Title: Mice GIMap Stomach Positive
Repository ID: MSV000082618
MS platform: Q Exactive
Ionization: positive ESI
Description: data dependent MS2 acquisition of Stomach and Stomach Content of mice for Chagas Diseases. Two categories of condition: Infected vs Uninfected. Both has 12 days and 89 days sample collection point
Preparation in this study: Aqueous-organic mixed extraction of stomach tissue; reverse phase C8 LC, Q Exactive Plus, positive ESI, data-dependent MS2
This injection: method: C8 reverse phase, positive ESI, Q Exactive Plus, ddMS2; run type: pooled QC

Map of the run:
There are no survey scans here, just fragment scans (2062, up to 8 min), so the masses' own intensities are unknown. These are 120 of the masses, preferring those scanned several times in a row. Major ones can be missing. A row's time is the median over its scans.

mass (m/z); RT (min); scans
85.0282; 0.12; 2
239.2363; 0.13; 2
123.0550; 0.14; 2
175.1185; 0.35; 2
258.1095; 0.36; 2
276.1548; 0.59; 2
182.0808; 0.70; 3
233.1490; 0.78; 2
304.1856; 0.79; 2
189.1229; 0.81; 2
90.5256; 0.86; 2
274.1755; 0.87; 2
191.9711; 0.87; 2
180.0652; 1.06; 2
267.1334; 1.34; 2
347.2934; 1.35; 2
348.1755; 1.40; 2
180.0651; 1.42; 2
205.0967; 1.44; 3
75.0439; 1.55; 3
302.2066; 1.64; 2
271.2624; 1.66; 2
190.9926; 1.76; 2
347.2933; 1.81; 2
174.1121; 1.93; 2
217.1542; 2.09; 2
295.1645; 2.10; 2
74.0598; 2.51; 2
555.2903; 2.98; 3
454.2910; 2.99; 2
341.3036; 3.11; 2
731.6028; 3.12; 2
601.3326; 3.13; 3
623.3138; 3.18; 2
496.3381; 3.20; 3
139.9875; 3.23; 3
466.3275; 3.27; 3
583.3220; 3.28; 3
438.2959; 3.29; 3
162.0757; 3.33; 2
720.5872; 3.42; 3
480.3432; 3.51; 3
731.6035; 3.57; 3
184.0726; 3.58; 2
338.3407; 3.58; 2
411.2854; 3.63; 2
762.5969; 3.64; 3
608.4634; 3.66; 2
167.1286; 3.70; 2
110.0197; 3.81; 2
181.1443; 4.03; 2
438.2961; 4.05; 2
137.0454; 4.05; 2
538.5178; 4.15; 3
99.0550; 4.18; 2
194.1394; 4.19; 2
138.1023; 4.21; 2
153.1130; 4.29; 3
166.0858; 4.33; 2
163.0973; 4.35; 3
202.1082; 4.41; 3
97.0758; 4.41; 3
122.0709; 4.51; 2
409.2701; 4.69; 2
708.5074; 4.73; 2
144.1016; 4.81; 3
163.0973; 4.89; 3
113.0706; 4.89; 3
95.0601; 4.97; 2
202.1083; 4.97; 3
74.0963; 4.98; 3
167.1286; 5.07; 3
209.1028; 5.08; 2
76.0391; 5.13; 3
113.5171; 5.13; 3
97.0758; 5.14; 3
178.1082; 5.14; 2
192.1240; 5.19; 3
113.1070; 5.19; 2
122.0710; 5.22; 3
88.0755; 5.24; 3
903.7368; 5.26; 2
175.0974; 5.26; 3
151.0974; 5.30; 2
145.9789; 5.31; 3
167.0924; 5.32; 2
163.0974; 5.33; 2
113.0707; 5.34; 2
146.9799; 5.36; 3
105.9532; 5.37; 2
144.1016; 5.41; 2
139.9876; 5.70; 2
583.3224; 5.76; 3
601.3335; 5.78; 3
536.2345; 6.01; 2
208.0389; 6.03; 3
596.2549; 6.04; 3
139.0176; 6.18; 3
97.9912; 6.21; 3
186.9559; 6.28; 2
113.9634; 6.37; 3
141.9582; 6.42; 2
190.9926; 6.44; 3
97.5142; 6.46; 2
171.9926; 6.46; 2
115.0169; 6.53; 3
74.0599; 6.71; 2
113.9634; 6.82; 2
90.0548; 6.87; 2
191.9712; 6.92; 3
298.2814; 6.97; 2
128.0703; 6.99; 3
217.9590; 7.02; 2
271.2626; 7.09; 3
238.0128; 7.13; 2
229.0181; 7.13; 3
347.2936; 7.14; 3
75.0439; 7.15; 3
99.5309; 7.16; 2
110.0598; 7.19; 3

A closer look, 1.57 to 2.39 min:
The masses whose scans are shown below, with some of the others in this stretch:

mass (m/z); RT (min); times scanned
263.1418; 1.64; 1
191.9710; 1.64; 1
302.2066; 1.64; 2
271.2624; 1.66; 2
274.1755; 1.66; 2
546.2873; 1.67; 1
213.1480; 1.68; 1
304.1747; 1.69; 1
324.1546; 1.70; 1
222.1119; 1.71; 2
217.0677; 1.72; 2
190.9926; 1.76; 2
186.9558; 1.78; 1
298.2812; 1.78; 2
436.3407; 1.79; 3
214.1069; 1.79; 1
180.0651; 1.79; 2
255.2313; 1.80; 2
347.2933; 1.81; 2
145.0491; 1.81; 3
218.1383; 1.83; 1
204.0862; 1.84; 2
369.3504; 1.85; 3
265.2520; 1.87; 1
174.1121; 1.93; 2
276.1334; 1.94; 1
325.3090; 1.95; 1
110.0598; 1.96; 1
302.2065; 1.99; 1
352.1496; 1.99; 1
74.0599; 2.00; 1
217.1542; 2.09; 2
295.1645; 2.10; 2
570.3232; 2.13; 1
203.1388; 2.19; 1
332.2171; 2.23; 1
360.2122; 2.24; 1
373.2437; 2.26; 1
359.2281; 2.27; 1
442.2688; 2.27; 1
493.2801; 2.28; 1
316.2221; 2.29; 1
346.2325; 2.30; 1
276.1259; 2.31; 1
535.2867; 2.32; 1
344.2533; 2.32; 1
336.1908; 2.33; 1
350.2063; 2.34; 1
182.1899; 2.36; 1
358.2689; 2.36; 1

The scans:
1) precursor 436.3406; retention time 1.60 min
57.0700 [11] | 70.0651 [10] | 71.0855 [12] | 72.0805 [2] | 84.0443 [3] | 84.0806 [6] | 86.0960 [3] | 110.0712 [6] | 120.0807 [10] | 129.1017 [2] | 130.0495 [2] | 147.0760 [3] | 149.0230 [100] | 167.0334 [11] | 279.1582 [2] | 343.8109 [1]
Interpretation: C26H46NO4+; most likely C26H42O4 as [M+NH4]+. No structure assigned. Likely class: Benzene and substituted derivatives.

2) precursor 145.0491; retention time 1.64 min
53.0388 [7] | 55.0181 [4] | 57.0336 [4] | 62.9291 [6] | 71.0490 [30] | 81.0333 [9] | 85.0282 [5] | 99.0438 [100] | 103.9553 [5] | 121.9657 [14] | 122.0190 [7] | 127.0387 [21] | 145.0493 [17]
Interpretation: The ion is C6H9O4+.

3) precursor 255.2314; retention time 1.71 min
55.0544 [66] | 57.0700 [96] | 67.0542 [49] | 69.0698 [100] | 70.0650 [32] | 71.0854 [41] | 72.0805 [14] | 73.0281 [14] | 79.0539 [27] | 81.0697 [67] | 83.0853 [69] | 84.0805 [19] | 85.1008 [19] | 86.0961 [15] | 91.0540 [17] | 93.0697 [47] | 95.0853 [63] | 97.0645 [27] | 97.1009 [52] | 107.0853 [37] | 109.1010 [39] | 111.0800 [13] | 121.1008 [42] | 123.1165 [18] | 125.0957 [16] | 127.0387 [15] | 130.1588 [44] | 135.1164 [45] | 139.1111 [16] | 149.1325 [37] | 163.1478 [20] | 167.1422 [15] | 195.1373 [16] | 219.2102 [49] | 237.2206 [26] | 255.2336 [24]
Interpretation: Putatively 16-hydroxypalmitic acid (C16H32O3, [M+H-H2O]+): O=C(O)CCCCCCCCCCCCCCCO The spectrum does not place double bonds or branches.

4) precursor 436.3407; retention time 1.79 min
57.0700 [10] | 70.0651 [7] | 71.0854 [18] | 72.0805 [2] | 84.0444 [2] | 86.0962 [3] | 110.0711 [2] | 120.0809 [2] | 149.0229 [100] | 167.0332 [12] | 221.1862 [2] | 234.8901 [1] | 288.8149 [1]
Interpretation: Assigned ions: 167.0332 C8H7O4+, 149.0229 C8H5O3+, 71.0854 C5H11+, 57.0700 C4H9+. C26H46NO4+; most likely C26H42O4 as [M+NH4]+. No structure assigned. Likely class: Benzene and substituted derivatives.

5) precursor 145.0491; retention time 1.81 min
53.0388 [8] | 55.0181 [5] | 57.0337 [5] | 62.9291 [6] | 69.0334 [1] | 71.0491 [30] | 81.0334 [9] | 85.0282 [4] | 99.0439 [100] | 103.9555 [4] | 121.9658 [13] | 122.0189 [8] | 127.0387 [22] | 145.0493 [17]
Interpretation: The ion is C6H9O4+.

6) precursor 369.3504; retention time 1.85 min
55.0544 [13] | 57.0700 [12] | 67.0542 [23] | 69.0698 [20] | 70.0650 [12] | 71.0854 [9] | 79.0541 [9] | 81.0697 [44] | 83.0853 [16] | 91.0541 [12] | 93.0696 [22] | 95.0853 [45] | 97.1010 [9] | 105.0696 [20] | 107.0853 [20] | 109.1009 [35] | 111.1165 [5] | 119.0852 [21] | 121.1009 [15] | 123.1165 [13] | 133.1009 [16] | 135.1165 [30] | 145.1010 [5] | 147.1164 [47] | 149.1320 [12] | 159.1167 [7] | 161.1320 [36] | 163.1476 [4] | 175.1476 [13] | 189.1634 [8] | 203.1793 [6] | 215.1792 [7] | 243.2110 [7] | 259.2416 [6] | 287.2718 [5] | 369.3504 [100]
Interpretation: Precursor ion composition C27H45+; no structure assigned.

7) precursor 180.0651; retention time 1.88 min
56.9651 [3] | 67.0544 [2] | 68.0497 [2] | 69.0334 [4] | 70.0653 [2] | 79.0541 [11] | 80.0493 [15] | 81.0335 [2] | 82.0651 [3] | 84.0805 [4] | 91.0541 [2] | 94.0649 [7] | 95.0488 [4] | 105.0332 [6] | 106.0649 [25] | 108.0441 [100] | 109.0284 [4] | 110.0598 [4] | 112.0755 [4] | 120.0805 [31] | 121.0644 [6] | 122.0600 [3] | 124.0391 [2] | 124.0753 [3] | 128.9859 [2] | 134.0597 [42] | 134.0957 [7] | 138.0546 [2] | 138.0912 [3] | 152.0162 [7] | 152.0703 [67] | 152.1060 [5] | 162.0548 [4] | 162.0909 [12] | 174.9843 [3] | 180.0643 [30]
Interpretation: The ion is C9H10NO3+.
Candidates, with the chance of each: alapyridaine, CC(C(=O)[O-])[n+]1cc(O)ccc1CO as [M+H-H2O]+ (4%) | 2-[2-formyl-5-(hydroxymethyl)pyrrol-1-yl]propanoic acid, CC(C(=O)O)n1c(C=O)ccc1CO as [M+H-H2O]+ (in silico) (4%) | CC1C(=O)OCc2ccc(C=O)n21 as [M+H]+ (3%) | none of these (89%)

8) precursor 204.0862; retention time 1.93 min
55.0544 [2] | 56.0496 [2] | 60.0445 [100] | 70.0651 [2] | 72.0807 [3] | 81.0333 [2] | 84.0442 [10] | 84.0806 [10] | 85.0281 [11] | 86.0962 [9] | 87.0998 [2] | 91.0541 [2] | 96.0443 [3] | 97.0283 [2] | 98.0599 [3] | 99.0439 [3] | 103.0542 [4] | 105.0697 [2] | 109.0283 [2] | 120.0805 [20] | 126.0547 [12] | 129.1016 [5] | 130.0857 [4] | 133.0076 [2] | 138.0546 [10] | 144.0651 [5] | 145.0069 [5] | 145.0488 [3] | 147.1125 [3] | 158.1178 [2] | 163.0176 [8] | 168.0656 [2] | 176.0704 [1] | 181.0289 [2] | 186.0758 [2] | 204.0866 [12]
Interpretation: The ion is C8H14NO5+.

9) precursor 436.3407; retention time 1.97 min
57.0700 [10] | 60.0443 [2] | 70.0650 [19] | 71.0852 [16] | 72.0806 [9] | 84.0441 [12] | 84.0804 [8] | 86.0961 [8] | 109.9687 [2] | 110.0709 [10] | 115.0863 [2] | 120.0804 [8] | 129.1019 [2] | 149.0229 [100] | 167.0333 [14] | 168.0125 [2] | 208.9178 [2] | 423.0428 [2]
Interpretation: Fragment formulas: 167.0333 C8H7O4+, 149.0229 C8H5O3+, 71.0852 C5H11+, 57.0700 C4H9+. C26H46NO4+; most likely C26H42O4 as [M+NH4]+. No structure assigned. Likely class: Benzene and substituted derivatives.

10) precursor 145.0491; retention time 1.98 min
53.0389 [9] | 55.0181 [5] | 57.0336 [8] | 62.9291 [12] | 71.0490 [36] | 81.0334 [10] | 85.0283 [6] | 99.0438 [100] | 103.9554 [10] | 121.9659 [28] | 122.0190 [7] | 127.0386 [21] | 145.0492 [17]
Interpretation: The ion is C6H9O4+.

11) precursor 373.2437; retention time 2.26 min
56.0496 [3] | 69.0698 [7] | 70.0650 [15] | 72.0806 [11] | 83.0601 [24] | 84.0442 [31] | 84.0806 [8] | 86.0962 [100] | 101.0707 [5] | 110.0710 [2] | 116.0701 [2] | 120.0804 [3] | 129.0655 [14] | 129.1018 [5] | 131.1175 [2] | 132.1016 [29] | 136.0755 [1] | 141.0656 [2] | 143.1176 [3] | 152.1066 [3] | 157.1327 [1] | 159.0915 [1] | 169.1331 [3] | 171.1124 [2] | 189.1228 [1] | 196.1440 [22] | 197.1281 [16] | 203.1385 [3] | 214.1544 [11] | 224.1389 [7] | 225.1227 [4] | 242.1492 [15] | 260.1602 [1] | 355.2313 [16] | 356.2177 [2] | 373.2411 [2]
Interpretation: C17H33N4O5+; most likely C17H32N4O5 as [M+H]+. No structure assigned.
Candidates for C17H32N4O5 [M+H]+, with the chance of each: Gln-Ile-Leu, CCC(C)C(NC(=O)C(N)CCC(N)=O)C(=O)NC(CC(C)C)C(=O)O (8%) | Gln-Leu-Ile, CCC(C)C(NC(=O)C(CC(C)C)NC(=O)C(N)CCC(N)=O)C(=O)O (5%) | Gln-Leu-Leu, CC(C)CC(NC(=O)C(CC(C)C)NC(=O)C(N)CCC(N)=O)C(=O)O (5%) | none of these (82%)

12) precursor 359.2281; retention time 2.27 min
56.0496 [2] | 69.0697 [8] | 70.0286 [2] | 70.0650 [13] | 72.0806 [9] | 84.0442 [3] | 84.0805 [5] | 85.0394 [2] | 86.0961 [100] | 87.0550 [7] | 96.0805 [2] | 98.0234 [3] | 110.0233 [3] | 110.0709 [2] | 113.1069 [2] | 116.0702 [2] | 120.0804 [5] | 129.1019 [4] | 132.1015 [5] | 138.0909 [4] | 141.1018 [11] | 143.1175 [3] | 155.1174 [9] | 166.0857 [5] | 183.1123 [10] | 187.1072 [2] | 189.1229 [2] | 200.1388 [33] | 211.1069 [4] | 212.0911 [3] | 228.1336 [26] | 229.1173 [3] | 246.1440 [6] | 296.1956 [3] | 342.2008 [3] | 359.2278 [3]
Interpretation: [M+H]+ of C16H30N4O5; a weak lead is Leu-Asn-Ile, CCC(C)C(NC(=O)C(CC(N)=O)NC(=O)C(N)CC(C)C)C(=O)O or something close to it.
Candidates for C16H30N4O5 [M+H]+, with the chance of each: Leu-Asn-Ile, CCC(C)C(NC(=O)C(CC(N)=O)NC(=O)C(N)CC(C)C)C(=O)O (17%) | Ile-Asn-Ile, CCC(C)C(N)C(=O)NC(CC(N)=O)C(=O)NC(C(=O)O)C(C)CC (12%) | Ile-Asn-Leu, CCC(C)C(N)C(=O)NC(CC(N)=O)C(=O)NC(CC(C)C)C(=O)O (7%) | Leu-Asn-Leu, CC(C)CC(N)C(=O)NC(CC(N)=O)C(=O)NC(CC(C)C)C(=O)O (6%) | none of these (58%)

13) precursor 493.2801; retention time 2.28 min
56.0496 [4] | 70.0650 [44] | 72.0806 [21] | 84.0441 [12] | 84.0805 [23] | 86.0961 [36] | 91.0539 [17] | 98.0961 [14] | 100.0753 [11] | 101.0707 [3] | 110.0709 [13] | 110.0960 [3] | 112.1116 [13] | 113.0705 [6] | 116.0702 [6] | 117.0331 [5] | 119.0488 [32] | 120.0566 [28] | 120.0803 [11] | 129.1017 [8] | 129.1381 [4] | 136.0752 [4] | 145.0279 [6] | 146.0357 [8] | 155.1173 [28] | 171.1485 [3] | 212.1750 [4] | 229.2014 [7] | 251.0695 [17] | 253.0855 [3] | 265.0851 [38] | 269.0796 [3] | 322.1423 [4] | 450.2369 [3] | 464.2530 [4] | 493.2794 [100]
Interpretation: Peaks explained: 265.0851 C17H13O3+, 70.0650 C4H8N+. Best ion formula, uncertain: C28H37N4O4+.
Candidates for C28H36N4O4 [M+H]+, with the chance of each: O=C1C2c3cc(ccc3OC2c2ccc(O)cc2)C2CC(O)=NCCCN1CCCCNCCCN2 (21%) | none of these (79%)

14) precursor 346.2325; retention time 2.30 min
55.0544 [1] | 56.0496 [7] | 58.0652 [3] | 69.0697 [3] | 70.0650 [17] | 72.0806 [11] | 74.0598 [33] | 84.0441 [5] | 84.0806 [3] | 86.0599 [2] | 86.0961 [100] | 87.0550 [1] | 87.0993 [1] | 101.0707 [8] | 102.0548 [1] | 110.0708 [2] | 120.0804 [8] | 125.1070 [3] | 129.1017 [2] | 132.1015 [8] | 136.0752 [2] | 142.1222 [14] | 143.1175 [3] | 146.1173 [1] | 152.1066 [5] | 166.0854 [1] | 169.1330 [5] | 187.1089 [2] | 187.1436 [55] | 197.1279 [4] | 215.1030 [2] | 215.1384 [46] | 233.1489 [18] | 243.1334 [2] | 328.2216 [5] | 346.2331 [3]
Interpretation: Assigned ions: 215.1384 C10H19N2O3+, 187.1436 C9H19N2O2+, 86.0961 C5H12N+. C16H32N3O5+; most likely C16H31N3O5 as [M+H]+. No structure assigned.
Candidates for C16H31N3O5 [M+H]+, with the chance of each: Thr-Ile-Ile, CCC(C)C(NC(=O)C(NC(=O)C(N)C(C)O)C(C)CC)C(=O)O (13%) | Thr-Ile-Leu, CCC(C)C(NC(=O)C(N)C(C)O)C(=O)NC(CC(C)C)C(=O)O (7%) | Thr-Leu-Ile, CCC(C)C(NC(=O)C(CC(C)C)NC(=O)C(N)C(C)O)C(=O)O (5%) | none of these (75%)

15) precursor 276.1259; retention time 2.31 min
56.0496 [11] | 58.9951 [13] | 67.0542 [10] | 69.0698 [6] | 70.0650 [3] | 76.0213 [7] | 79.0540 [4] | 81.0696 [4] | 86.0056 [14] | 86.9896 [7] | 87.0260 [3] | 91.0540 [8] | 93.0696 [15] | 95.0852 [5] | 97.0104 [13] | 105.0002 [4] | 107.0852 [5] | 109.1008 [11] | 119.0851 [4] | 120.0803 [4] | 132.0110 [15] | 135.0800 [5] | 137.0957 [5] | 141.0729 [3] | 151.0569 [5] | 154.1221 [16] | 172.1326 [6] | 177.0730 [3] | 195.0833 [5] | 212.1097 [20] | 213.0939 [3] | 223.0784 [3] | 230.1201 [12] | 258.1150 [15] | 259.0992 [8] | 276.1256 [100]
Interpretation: [M+H]+ of C12H21NO4S; best candidate, uncertain: 2-(7-carboxyheptyl)-1,3-thiazolidine-4-carboxylic acid, O=C(O)CCCCCCCC1NC(C(=O)O)CS1.
Candidates for C12H21NO4S [M+H]+, with the chance of each: 2-(7-carboxyheptyl)-1,3-thiazolidine-4-carboxylic acid, O=C(O)CCCCCCCC1NC(C(=O)O)CS1 (68%) | none of these (32%)

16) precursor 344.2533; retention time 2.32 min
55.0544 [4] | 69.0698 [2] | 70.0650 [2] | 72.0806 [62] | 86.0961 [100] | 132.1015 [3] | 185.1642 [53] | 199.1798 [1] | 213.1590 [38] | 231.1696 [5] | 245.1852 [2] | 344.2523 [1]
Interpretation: C17H34N3O4+; most likely C17H33N3O4 as [M+H]+. No structure assigned.
Candidates for C17H33N3O4 [M+H]+, with the chance of each: Val-Ile-Ile, CCC(C)C(NC(=O)C(NC(=O)C(N)C(C)C)C(C)CC)C(=O)O (6%) | Val-Ile-Leu, CCC(C)C(NC(=O)C(N)C(C)C)C(=O)NC(CC(C)C)C(=O)O (4%) | Val-Leu-Ile, CCC(C)C(NC(=O)C(CC(C)C)NC(=O)C(N)C(C)C)C(=O)O (3%) | none of these (87%)

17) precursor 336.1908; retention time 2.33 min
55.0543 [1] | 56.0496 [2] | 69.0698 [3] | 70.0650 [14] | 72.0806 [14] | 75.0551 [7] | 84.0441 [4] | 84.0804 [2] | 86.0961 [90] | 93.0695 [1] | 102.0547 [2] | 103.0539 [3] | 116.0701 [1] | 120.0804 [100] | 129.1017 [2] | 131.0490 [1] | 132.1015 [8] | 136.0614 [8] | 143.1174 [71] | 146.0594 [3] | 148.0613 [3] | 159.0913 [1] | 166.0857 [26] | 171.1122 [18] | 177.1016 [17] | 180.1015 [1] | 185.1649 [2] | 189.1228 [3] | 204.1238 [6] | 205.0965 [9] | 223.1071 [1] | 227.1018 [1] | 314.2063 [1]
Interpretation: [M+H]+ of C17H25N3O4; a weak lead is Gly-Leu-Phe, CC(C)CC(NC(=O)CN)C(=O)NC(Cc1ccccc1)C(=O)O or something close to it.
Candidates for C17H25N3O4 [M+H]+, with the chance of each: Gly-Leu-Phe, CC(C)CC(NC(=O)CN)C(=O)NC(Cc1ccccc1)C(=O)O (29%) | Gly-Phe-Leu, CC(C)CC(NC(=O)C(Cc1ccccc1)NC(=O)CN)C(=O)O (5%) | Gly-Phe-Ile, CCC(C)C(NC(=O)C(Cc1ccccc1)NC(=O)CN)C(=O)O (5%) | Gly-Ile-Phe, CCC(C)C(NC(=O)CN)C(=O)NC(Cc1ccccc1)C(=O)O (5%) | none of these (56%)

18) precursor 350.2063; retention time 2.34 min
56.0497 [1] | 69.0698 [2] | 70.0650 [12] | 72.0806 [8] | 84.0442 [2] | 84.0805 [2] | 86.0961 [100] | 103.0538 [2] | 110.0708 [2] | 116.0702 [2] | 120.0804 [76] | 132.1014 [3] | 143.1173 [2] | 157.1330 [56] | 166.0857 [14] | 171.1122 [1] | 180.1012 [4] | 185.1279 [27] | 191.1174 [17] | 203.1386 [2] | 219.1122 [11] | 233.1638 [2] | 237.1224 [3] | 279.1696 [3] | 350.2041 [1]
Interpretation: Assigned product ions: 191.1174 C11H15N2O+, 185.1279 C9H17N2O2+, 166.0857 C9H12NO2+, 157.1330 C8H17N2O+, 120.0804 C8H10N+, 86.0961 C5H12N+. C18H28N3O4+; most likely C18H27N3O4 as [M+H]+. No structure assigned. Likely class: Polypeptides.
Candidates for C18H27N3O4 [M+H]+, with the chance of each: Ala-Ile-Phe, CCC(C)C(NC(=O)C(C)N)C(=O)NC(Cc1ccccc1)C(=O)O (8%) | Leu-Ala-Phe, CC(C)CC(N)C(=O)NC(C)C(=O)NC(Cc1ccccc1)C(=O)O (5%) | none of these (87%)

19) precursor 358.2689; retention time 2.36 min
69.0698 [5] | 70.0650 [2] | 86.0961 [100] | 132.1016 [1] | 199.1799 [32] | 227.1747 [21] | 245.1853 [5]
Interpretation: C18H36N3O4+; most likely C18H35N3O4 as [M+H]+. No structure assigned.
Candidates for C18H35N3O4 [M+H]+, with the chance of each: Leu-leu-leu, CC(C)CC(N)C(=O)NC(CC(C)C)C(=O)NC(CC(C)C)C(=O)O (15%) | Ile-Ile-Ile, CCC(C)C(N)C(=O)NC(C(=O)NC(C(=O)O)C(C)CC)C(C)CC (4%) | none of these (81%)

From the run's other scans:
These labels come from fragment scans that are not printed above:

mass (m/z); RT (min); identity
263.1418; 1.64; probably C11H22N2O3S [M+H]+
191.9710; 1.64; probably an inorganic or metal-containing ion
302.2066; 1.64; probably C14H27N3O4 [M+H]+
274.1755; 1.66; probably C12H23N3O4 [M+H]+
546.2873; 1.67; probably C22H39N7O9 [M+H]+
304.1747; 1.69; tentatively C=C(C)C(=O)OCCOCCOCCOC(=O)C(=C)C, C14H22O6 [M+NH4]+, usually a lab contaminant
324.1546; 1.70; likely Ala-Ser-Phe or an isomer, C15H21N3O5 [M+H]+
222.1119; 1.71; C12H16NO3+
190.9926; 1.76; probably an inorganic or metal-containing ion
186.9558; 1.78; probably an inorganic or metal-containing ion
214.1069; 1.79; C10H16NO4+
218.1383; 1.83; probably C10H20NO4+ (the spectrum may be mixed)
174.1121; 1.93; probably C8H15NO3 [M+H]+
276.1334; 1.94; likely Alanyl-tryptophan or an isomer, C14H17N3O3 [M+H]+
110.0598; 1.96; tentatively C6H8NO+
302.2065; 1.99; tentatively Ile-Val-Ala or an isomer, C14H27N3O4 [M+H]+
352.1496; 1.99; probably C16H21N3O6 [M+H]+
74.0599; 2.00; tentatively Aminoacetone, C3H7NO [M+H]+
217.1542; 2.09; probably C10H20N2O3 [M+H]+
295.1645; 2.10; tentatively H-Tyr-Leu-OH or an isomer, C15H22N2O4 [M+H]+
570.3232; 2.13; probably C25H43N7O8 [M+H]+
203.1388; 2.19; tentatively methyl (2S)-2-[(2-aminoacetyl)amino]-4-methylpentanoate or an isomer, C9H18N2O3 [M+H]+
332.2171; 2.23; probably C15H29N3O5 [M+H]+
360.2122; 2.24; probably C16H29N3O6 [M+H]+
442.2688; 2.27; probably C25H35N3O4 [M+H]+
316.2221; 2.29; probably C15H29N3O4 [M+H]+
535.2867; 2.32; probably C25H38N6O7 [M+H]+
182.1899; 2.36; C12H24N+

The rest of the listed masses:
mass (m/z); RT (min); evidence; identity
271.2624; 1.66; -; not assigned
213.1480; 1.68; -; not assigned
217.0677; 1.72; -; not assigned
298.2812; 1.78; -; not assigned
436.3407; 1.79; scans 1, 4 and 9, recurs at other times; probably C26H42O4 [M+NH4]+ (perhaps background, or a peak's tail)
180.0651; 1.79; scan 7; C9H10NO3+
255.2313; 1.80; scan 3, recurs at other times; putatively 16-hydroxypalmitic acid or an isomer, C16H32O3 [M+H-H2O]+ (perhaps background, or a peak's tail)
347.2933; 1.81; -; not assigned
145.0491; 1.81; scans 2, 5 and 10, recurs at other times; C6H9O4+ (perhaps background, or a peak's tail)
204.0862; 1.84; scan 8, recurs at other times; C8H14NO5+ (perhaps background, or a peak's tail)
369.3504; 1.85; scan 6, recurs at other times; C27H45+ (perhaps background, or a peak's tail)
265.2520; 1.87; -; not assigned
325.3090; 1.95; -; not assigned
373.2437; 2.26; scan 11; probably C17H32N4O5 [M+H]+
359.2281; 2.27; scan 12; tentatively Leu-Asn-Ile or an isomer, C16H30N4O5 [M+H]+
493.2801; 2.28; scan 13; tentatively C28H37N4O4+
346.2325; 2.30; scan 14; probably C16H31N3O5 [M+H]+
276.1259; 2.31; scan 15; tentatively 2-(7-carboxyheptyl)-1,3-thiazolidine-4-carboxylic acid, C12H21NO4S [M+H]+
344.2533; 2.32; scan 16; probably C17H33N3O4 [M+H]+
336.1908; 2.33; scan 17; tentatively Gly-Leu-Phe or an isomer, C17H25N3O4 [M+H]+
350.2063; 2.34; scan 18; probably C18H27N3O4 [M+H]+
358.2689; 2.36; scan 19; probably C18H35N3O4 [M+H]+